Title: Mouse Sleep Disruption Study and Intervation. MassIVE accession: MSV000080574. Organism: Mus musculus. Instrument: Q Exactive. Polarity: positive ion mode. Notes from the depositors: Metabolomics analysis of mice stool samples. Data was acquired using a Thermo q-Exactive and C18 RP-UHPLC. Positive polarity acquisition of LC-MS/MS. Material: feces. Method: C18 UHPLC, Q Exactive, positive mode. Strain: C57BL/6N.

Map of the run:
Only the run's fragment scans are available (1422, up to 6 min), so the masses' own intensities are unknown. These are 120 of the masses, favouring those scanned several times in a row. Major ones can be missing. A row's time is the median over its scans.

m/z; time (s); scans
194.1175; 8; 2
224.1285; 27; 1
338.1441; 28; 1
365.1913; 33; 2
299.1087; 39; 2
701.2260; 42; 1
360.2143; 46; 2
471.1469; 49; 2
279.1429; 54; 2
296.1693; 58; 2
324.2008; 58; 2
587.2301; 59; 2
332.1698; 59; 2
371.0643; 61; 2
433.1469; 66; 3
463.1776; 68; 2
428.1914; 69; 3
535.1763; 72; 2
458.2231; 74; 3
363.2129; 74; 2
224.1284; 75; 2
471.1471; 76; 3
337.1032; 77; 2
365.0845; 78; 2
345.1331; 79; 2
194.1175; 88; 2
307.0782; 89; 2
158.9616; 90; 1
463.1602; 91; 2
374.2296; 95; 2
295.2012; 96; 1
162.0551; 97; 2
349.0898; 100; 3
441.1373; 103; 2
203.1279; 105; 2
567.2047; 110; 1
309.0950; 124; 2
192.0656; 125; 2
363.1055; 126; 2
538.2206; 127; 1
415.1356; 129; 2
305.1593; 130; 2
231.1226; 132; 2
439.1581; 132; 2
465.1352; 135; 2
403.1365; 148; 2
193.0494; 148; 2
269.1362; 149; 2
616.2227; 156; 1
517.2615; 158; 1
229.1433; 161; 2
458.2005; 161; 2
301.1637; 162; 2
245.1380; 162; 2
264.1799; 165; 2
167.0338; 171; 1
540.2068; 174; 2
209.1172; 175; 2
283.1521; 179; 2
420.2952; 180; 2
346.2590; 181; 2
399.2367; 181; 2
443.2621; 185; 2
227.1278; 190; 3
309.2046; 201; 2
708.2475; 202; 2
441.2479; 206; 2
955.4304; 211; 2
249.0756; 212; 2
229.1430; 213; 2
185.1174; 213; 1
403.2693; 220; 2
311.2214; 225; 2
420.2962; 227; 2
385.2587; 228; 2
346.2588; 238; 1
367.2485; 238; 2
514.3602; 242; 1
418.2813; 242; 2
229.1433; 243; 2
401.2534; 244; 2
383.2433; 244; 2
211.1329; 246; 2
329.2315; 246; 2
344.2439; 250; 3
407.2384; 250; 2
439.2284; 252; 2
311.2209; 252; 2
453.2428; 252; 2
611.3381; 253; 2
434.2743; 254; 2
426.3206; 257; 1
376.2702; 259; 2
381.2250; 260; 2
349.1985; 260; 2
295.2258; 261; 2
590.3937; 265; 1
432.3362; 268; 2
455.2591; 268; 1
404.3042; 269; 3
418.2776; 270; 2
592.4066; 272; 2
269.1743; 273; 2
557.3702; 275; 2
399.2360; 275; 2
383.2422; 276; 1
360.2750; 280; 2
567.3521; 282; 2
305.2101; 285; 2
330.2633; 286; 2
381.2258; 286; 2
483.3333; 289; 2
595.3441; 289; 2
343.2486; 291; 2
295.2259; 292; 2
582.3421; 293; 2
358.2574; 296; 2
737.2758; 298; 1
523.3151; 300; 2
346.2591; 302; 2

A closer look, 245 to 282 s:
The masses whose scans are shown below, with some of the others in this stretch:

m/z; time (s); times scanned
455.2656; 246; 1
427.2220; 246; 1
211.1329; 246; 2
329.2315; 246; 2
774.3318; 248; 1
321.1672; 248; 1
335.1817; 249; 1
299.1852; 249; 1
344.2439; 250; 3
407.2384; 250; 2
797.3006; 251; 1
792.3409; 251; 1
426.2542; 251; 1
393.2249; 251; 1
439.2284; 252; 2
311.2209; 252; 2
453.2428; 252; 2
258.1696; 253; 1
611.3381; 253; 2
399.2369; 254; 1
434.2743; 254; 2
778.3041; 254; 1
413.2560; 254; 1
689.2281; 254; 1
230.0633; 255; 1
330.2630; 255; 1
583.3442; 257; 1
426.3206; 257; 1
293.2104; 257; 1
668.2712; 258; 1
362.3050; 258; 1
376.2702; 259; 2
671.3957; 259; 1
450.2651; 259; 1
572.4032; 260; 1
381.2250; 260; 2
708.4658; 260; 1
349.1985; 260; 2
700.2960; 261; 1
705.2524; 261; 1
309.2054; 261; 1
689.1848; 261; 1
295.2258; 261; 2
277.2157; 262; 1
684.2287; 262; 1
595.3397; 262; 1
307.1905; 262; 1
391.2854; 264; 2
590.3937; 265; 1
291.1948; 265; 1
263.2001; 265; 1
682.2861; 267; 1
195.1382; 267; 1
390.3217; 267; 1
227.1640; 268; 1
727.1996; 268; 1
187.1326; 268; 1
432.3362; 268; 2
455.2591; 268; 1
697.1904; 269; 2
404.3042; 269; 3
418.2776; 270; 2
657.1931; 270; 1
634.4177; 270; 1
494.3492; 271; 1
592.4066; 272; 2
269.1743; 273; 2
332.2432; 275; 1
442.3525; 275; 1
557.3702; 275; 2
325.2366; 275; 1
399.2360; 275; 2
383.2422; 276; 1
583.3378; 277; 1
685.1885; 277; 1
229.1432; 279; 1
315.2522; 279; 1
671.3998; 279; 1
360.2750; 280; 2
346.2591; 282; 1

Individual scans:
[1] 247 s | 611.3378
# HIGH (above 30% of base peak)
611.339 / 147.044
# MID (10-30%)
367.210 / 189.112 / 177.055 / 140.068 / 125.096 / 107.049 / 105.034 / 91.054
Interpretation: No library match. No formula scored well. By mass alone: 91.054 C7H7+.

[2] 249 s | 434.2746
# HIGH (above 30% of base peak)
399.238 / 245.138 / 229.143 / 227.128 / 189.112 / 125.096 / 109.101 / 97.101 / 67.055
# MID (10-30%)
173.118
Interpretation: Likely formula C21H36O8 ([M+NH4]+, ion C21H40NO8+). Estimated probability 0.95.
Peak formulas, by exact mass:
  m/z 399.238 C21H35O7+ loss of H2O + NH3
  m/z 245.138 C12H21O5+ loss of C9H19NO3
  m/z 229.143 C12H21O4+
  m/z 227.128 C12H19O4+
  m/z 189.112 C9H17O4+
  m/z 173.118 C9H17O3+
  m/z 125.096 C8H13O+
  m/z 109.101 C8H13+
  m/z 97.101 C7H13+
  m/z 67.055 C5H7+

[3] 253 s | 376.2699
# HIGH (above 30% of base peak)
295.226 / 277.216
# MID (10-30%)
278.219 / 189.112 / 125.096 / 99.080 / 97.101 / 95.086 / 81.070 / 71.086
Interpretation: Likely formula C19H34O6 ([M+NH4]+, ion C19H38NO6+). This scan alone may not settle the call. Estimated probability 0.74.
Peak formulas, by exact mass:
  m/z 295.226 C18H31O3+
  m/z 277.216 C18H29O2+
  m/z 189.112 C9H17O4+ loss of C10H21NO2
  m/z 125.096 C8H13O+
  m/z 99.080 C6H11O+
  m/z 97.101 C7H13+
  m/z 95.086 C7H11+
  m/z 81.070 C6H9+
  m/z 71.086 C5H11+

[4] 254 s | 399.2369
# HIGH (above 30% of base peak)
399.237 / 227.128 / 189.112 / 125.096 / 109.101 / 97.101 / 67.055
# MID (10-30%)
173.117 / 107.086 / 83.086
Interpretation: Comes out with scan 2, and together they fit one molecule, C21H36O8, as [M+NH4]+ there and [M+H-H2O]+ here. From this scan alone: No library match. Ranked ion formulas (unconfirmed): C21H35O7+, score 0.86. Assuming C21H35O7+: fragments: 227.128 C12H19O4+, 189.112 C9H17O4+, 173.117 C9H17O3+, 125.096 C8H13O+, 109.101 C8H13+, 107.086 C8H11+, 97.101 C7H13+, 83.086 C6H11+, 67.055 C5H7+.

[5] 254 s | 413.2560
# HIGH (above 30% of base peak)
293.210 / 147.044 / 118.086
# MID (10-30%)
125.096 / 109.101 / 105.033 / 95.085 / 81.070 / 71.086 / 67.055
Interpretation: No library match. Ranked ion formulas (unconfirmed): C20H37N4O3S+, score 0.09. By mass alone: 118.086 C5H12NO2+, 109.101 C8H13+, 95.085 C7H11+, 81.070 C6H9+, 71.086 C5H11+, 67.055 C5H7+.

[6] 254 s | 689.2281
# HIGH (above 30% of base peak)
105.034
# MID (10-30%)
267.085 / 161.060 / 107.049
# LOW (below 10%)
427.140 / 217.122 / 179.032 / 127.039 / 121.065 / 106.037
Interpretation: Tentative composition C30H41O18+. Estimated probability 0.59.
Peak formulas, by exact mass:
  m/z 267.085 C13H15O6+
  m/z 217.122 C14H17O2+
  m/z 161.060 C10H9O2+
  m/z 127.039 C6H7O3+
  m/z 121.065 C8H9O+
  m/z 107.049 C7H7O+
  m/z 105.034 C7H5O+

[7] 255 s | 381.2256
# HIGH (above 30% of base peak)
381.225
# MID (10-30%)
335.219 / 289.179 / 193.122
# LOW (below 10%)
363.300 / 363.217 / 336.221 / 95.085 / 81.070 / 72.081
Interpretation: Elutes with scan 3, and the two masses fit one molecule, C19H34O6, as [M+NH4]+ there and [M+Na]+ here. So this ion is probably C19H34NaO6+.
Peak formulas, by exact mass:
  m/z 381.225 precursor
  m/z 335.219 C18H32NaO4+ loss of CH2O2
  m/z 193.122 C12H17O2+
  m/z 95.085 C7H11+
  m/z 81.070 C6H9+

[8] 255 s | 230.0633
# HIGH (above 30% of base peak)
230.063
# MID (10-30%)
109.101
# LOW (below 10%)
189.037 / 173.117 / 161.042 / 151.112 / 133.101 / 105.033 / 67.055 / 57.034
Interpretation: Tentative composition C13H12NOS+. The call may need more than this one scan.

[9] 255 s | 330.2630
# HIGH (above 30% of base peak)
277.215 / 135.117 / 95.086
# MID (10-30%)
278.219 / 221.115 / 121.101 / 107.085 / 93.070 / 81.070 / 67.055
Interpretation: Likely formula C18H32O4 ([M+NH4]+, ion C18H36NO4+). Estimated probability 0.94.
Peak formulas, by exact mass:
  m/z 277.215 C18H29O2+ loss of 2 H2O + NH3
  m/z 135.117 C10H15+
  m/z 121.101 C9H13+
  m/z 107.085 C8H11+
  m/z 95.086 C7H11+
  m/z 93.070 C7H9+
  m/z 81.070 C6H9+
  m/z 67.055 C5H7+

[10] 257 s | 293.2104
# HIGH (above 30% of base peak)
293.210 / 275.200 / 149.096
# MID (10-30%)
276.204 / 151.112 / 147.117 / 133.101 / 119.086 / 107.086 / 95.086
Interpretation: Composition C18H29O3+; not identified further. Estimated probability 1.00. Likely class: Fatty Acyls.
Peak formulas, by exact mass:
  m/z 293.210 precursor
  m/z 275.200 C18H27O2+ loss of H2O
  m/z 151.112 C10H15O+ loss of C8H14O2
  m/z 149.096 C10H13O+ loss of C8H16O2
  m/z 147.117 C11H15+ loss of C7H14O3
  m/z 133.101 C10H13+ loss of C8H16O3
  m/z 119.086 C9H11+ loss of C9H18O3
  m/z 107.086 C8H11+ loss of C10H18O3
  m/z 95.086 C7H11+ loss of C11H18O3

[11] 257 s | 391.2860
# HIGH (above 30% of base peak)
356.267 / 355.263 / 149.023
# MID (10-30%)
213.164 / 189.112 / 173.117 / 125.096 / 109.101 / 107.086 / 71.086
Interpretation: Tentative composition C24H39O4+. Estimated probability 0.80. Likely class: Steroids and steroid derivatives.
Peak formulas, by exact mass:
  m/z 355.263 C24H35O2+ loss of 2 H2O
  m/z 213.164 C16H21+ loss of C8H18O4
  m/z 189.112 C9H17O4+
  m/z 173.117 C9H17O3+
  m/z 149.023 C8H5O3+
  m/z 125.096 C8H13O+
  m/z 109.101 C8H13+
  m/z 107.086 C8H11+
  m/z 71.086 C5H11+

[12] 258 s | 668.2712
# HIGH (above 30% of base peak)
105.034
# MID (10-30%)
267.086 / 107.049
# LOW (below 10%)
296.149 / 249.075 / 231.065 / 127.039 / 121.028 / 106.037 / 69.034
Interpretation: Tentative composition C36H38N5O8+. Estimated probability 0.78.
Peak formulas, by exact mass:
  m/z 296.149 C15H22NO5+
  m/z 127.039 C6H7O3+
  m/z 121.028 C7H5O2+
  m/z 107.049 C7H7O+
  m/z 105.034 C7H5O+

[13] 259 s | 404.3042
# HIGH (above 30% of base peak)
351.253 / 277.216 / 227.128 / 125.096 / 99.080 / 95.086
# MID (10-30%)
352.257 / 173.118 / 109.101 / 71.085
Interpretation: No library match. No formula scored well. By mass alone: 109.101 C8H13+, 95.086 C7H11+, 71.085 C5H11+.

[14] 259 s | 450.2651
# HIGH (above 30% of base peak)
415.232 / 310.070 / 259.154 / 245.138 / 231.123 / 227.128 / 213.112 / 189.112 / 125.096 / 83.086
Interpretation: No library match. No formula scored well. By mass alone: 83.086 C6H11+.

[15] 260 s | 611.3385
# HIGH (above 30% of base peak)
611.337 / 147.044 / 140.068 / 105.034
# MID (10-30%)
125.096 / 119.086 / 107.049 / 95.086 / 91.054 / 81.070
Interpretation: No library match. No formula scored well. By mass alone: 119.086 C9H11+, 95.086 C7H11+, 91.054 C7H7+, 81.070 C6H9+. Commonly read as 91.054 (benzyl or tropylium), though other structures fit.

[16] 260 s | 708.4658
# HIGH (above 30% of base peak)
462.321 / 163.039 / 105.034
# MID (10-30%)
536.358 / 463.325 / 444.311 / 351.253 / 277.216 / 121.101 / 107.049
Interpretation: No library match. Ranked ion formulas (unconfirmed): C39H66NO10+, score 0.26. By mass alone: 121.101 C9H13+.

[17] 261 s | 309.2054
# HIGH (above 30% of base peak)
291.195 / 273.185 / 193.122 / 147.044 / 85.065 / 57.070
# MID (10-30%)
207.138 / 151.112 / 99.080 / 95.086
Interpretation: Tentative composition C18H29O4+. Estimated probability 0.50.
Peak formulas, by exact mass:
  m/z 291.195 C18H27O3+ loss of H2O
  m/z 273.185 C18H25O2+ loss of 2 H2O
  m/z 207.138 C13H19O2+ loss of C5H10O2
  m/z 193.122 C12H17O2+ loss of C6H12O2
  m/z 151.112 C10H15O+ loss of C8H14O3
  m/z 147.044 C9H7O2+
  m/z 99.080 C6H11O+
  m/z 95.086 C7H11+
  m/z 85.065 C5H9O+
  m/z 57.070 C4H9+

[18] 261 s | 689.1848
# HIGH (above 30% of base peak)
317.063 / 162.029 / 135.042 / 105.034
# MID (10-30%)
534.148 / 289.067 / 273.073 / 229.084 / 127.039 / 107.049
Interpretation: Likely formula C34H34O14 ([M+Na]+, ion C34H34NaO14+). Estimated probability 0.78.
Peak formulas, by exact mass:
  m/z 534.148 C27H27NaO10+•
  m/z 317.063 C14H14NaO7+
  m/z 289.067 C13H14NaO6+
  m/z 273.073 C13H14NaO5+
  m/z 229.084 C12H14NaO3+
  m/z 162.029 C7H7NaO3+•
  m/z 135.042 C6H8NaO2+
  m/z 127.039 C6H7O3+
  m/z 107.049 C7H7O+
  m/z 105.034 C7H5O+

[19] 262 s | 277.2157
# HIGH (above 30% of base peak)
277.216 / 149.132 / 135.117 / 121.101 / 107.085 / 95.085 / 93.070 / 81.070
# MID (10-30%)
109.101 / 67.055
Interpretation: Composition C18H29O2+; not identified further. Estimated probability 1.00. Likely class: Fatty Acyls.
Peak formulas, by exact mass:
  m/z 277.216 precursor
  m/z 149.132 C11H17+ loss of C7H12O2
  m/z 135.117 C10H15+ loss of C8H14O2
  m/z 121.101 C9H13+ loss of C9H16O2
  m/z 109.101 C8H13+ loss of C10H16O2
  m/z 107.085 C8H11+ loss of C10H18O2
  m/z 95.085 C7H11+ loss of C11H18O2
  m/z 93.070 C7H9+ loss of C11H20O2
  m/z 81.070 C6H9+ loss of C12H20O2
  m/z 67.055 C5H7+

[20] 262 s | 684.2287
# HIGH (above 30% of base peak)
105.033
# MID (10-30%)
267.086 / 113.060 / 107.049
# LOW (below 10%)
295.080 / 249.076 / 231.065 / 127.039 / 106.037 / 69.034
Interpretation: Appears at about the same time as scan 18, and together they fit one molecule, C34H34O14, as [M+Na]+ there and [M+NH4]+ here. That would make the ion C34H38NO14+.
Peak formulas, by exact mass:
  m/z 295.080 C14H15O7+
  m/z 267.086 C13H15O6+
  m/z 249.076 C13H13O5+
  m/z 231.065 C13H11O4+
  m/z 127.039 C6H7O3+
  m/z 113.060 C6H9O2+
  m/z 107.049 C7H7O+
  m/z 105.033 C7H5O+
  m/z 69.034 C4H5O+

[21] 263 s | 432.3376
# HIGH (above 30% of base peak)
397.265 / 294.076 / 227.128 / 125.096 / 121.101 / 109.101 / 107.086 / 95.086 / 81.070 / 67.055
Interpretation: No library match. No formula scored well. By mass alone: 121.101 C9H13+, 109.101 C8H13+, 107.086 C8H11+, 95.086 C7H11+, 81.070 C6H9+, 67.055 C5H7+.

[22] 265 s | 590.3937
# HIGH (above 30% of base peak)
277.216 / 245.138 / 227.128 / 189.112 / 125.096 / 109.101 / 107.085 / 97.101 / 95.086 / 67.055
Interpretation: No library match. No formula scored well. By mass alone: 109.101 C8H13+, 107.085 C8H11+, 97.101 C7H13+, 95.086 C7H11+, 67.055 C5H7+.

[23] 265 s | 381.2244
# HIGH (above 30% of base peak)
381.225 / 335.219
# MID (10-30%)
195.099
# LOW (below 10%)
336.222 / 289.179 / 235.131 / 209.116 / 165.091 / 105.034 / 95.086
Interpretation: Appears at about the same time as scan 3, and the two masses fit one molecule, C19H34O6, as [M+NH4]+ there and [M+Na]+ here. That would make the ion C19H34NaO6+.
Peak formulas, by exact mass:
  m/z 381.225 precursor
  m/z 335.219 C18H32NaO4+ loss of CH2O2
  m/z 235.131 C12H20NaO3+ loss of C7H14O3
  m/z 195.099 C9H16NaO3+ loss of C10H18O3
  m/z 165.091 C10H13O2+
  m/z 105.034 C7H5O+
  m/z 95.086 C7H11+

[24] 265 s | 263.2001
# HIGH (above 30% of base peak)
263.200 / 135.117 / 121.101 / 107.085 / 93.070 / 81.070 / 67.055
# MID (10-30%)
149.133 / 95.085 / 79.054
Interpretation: Composition C17H27O2+; not identified further. Estimated probability 1.00.
Peak formulas, by exact mass:
  m/z 263.200 precursor
  m/z 149.133 C11H17+ loss of C6H10O2
  m/z 135.117 C10H15+ loss of C7H12O2
  m/z 121.101 C9H13+ loss of C8H14O2
  m/z 107.085 C8H11+ loss of C9H16O2
  m/z 95.085 C7H11+ loss of C10H16O2
  m/z 93.070 C7H9+ loss of C10H18O2
  m/z 81.070 C6H9+ loss of C11H18O2
  m/z 79.054 C6H7+ loss of C11H20O2
  m/z 67.055 C5H7+ loss of C12H20O2

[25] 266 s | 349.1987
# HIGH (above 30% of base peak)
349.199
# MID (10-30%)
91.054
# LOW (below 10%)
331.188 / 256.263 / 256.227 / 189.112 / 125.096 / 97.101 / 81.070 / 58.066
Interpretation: Likely formula C18H30O5 ([M+Na]+, ion C18H30NaO5+). Estimated probability 0.77.
Peak formulas, by exact mass:
  m/z 349.199 precursor
  m/z 331.188 C18H28NaO4+ loss of H2O
  m/z 189.112 C9H17O4+ loss of C9H13NaO
  m/z 125.096 C8H13O+
  m/z 97.101 C7H13+
  m/z 91.054 C7H7+
  m/z 81.070 C6H9+

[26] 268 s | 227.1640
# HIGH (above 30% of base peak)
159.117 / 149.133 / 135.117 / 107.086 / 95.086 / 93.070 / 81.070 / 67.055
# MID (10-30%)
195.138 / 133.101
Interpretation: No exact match. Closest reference: Dodecanedioic acid, O=C(O)CCCCCCCCCCC(=O)O ([M+H-H2O]+ 213.1485), shifted by +14.0157 (+CH2). Ion formula C13H23O3+. The link is tentative.
Peak formulas, by exact mass:
  m/z 159.117 C12H15+
  m/z 149.133 C11H17+ loss of C2H6O3
  m/z 135.117 C10H15+ loss of C3H8O3
  m/z 133.101 C10H13+
  m/z 107.086 C8H11+ loss of C5H12O3
  m/z 95.086 C7H11+ loss of C6H12O3
  m/z 93.070 C7H9+ loss of C6H14O3
  m/z 81.070 C6H9+ loss of C7H14O3
  m/z 67.055 C5H7+ loss of C8H16O3

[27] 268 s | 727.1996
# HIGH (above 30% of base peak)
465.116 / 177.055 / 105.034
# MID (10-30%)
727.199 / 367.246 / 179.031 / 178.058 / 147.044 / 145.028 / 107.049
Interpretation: Tentative composition C37H36NaO14+. Estimated probability 0.72.
Peak formulas, by exact mass:
  m/z 727.199 precursor
  m/z 179.031 C7H8NaO4+
  m/z 177.055 C10H9O3+
  m/z 147.044 C9H7O2+
  m/z 145.028 C9H5O2+
  m/z 107.049 C7H7O+
  m/z 105.034 C7H5O+

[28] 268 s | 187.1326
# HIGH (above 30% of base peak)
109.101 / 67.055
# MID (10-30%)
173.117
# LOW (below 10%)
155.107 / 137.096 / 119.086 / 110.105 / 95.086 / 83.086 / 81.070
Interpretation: Likely formula C10H18O3 ([M+H]+, ion C10H19O3+). Estimated probability 0.99.
Structure candidates for C10H18O3 [M+H]+, most likely first:
  18% Methyl 9-oxononanoate, COC(=O)CCCCCCCC=O
  82% other
Peak formulas, by exact mass:
  m/z 173.117 C9H17O3+ loss of CH2
  m/z 155.107 C9H15O2+ loss of CH4O
  m/z 137.096 C9H13O+
  m/z 119.086 C9H11+
  m/z 109.101 C8H13+ loss of C2H6O3
  m/z 95.086 C7H11+ loss of C3H8O3
  m/z 83.086 C6H11+ loss of C4H8O3
  m/z 81.070 C6H9+ loss of C4H10O3
  m/z 67.055 C5H7+ loss of C5H12O3

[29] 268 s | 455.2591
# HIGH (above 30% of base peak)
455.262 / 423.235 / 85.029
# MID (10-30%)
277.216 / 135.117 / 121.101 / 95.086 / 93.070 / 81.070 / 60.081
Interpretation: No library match. Ranked ion formulas (unconfirmed): C19H39N2O10+, score 0.14. Neutral losses: CH4O to 423.235. By mass alone: 135.117 C10H15+, 121.101 C9H13+, 95.086 C7H11+, 93.070 C7H9+, 85.029 C4H5O2+, 81.070 C6H9+, 60.081 C3H10N+. Commonly read as 85.029 (the acylcarnitine marker), though other structures fit.

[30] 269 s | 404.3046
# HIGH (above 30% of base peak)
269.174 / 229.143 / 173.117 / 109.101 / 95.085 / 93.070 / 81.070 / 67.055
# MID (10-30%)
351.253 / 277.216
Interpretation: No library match. No formula scored well. By mass alone: 109.101 C8H13+, 95.085 C7H11+, 93.070 C7H9+, 81.070 C6H9+, 67.055 C5H7+.

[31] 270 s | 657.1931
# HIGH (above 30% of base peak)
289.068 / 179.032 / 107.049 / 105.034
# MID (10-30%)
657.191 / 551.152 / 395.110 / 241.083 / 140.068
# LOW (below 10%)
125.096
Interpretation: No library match. No formula scored well.

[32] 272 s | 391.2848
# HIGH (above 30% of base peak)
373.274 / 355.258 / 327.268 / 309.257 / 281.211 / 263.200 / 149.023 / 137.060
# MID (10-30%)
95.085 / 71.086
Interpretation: Likely formula C24H38O4 ([M+H]+, ion C24H39O4+). Estimated probability 0.79.
Peak formulas, by exact mass:
  m/z 373.274 C24H37O3+ loss of H2O
  m/z 327.268 C23H35O+ loss of CH2O2 + H2O
  m/z 309.257 C23H33+
  m/z 281.211 C17H29O3+ loss of C7H10O
  m/z 263.200 C17H27O2+ loss of C7H12O2
  m/z 149.023 C8H5O3+
  m/z 137.060 C8H9O2+
  m/z 95.085 C7H11+
  m/z 71.086 C5H11+

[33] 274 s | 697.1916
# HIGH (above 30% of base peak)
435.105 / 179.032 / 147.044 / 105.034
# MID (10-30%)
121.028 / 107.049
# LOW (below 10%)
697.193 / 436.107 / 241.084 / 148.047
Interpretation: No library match. No formula scored well.

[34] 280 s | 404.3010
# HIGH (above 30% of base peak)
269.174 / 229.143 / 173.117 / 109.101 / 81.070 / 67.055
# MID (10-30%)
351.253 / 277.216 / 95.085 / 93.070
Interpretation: Likely formula C21H38O6 ([M+NH4]+, ion C21H42NO6+). Estimated probability 0.98.
Peak formulas, by exact mass:
  m/z 351.253 C21H35O4+ loss of 2 H2O + NH3
  m/z 277.216 C18H29O2+
  m/z 229.143 C12H21O4+ loss of C9H21NO2
  m/z 173.117 C9H17O3+
  m/z 109.101 C8H13+
  m/z 95.085 C7H11+
  m/z 93.070 C7H9+
  m/z 81.070 C6H9+
  m/z 67.055 C5H7+

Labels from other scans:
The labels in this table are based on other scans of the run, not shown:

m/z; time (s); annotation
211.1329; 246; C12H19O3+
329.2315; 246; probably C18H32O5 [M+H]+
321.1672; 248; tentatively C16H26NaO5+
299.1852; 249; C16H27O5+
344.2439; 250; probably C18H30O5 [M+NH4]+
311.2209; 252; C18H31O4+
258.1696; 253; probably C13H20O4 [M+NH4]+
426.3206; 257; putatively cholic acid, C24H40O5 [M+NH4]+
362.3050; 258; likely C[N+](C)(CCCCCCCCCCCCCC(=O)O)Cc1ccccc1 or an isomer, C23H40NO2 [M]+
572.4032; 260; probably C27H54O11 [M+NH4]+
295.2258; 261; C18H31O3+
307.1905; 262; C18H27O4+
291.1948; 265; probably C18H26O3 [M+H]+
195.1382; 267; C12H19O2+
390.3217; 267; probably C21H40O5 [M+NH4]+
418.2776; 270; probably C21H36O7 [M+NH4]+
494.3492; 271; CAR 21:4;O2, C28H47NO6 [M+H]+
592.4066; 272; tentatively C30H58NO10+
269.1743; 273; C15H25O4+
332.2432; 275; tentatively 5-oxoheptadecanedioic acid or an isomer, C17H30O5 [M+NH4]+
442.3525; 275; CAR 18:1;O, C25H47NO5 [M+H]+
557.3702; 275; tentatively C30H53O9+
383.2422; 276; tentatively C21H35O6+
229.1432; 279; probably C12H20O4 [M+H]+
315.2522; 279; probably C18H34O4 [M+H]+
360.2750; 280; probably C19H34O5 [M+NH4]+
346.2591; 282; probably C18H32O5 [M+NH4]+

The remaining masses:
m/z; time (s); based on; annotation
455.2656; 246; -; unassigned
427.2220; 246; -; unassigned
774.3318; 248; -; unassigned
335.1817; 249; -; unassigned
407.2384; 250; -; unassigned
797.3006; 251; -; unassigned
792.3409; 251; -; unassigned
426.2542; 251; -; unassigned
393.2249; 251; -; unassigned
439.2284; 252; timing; probably [M+Na]+ of the molecule that gives 434.2743 (C21H36O8)
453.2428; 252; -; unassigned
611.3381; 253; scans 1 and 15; unassigned
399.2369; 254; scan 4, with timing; probably [M+H-H2O]+ of the molecule that gives 434.2743 (C21H36O8)
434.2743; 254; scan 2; probably C21H36O8 [M+NH4]+
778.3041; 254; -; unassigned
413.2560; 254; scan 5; unassigned
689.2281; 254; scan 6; tentatively C30H41O18+
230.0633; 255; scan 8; tentatively C13H12NOS+
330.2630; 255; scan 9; probably C18H32O4 [M+NH4]+
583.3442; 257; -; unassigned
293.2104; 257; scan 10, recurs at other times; C18H29O3+ (perhaps background, or a peak's tail)
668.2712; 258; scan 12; tentatively C36H38N5O8+
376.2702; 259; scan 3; probably C19H34O6 [M+NH4]+
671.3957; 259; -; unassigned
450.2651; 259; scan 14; unassigned
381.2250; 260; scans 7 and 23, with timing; probably [M+Na]+ of the molecule that gives 376.2702 (C19H34O6)
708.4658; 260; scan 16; unassigned
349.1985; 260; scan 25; probably C18H30O5 [M+Na]+
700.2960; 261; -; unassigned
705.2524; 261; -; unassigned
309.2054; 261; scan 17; tentatively C18H29O4+
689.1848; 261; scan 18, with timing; probably [M+Na]+ of the molecule that gives 684.2287 (C34H34O14)
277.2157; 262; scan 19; C18H29O2+
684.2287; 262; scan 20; probably C34H34O14 [M+NH4]+
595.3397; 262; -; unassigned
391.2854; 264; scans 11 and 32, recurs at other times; probably C24H38O4 [M+H]+ (perhaps background, or a peak's tail)
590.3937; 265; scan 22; unassigned
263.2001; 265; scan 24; C17H27O2+
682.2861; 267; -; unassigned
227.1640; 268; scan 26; C13H23O3+
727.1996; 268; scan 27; tentatively C37H36NaO14+
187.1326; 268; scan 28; probably C10H18O3 [M+H]+
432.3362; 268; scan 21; unassigned
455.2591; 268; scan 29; unassigned
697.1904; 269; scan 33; unassigned
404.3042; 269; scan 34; probably C21H38O6 [M+NH4]+
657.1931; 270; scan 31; unassigned
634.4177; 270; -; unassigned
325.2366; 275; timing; probably [M+H-H2O]+ of the molecule that gives 360.2750 (C19H34O5)
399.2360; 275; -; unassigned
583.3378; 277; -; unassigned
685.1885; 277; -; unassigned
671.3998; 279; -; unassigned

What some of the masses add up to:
- At 254 s, 3 masses probably come from one molecule, C21H36O8: 434.2743 [M+NH4]+, 439.2284 [M+Na]+ and 399.2369 [M+H-H2O]+.
- At 259 s, 2 masses probably come from one molecule, C19H34O6: 376.2702 [M+NH4]+ and 381.2250 [M+Na]+.
- At 262 s, 2 masses probably come from one molecule, C34H34O14: 684.2287 [M+NH4]+ and 689.1848 [M+Na]+.
- At 280 s, 2 masses probably come from one molecule, C19H34O5: 360.2750 [M+NH4]+ and 325.2366 [M+H-H2O]+.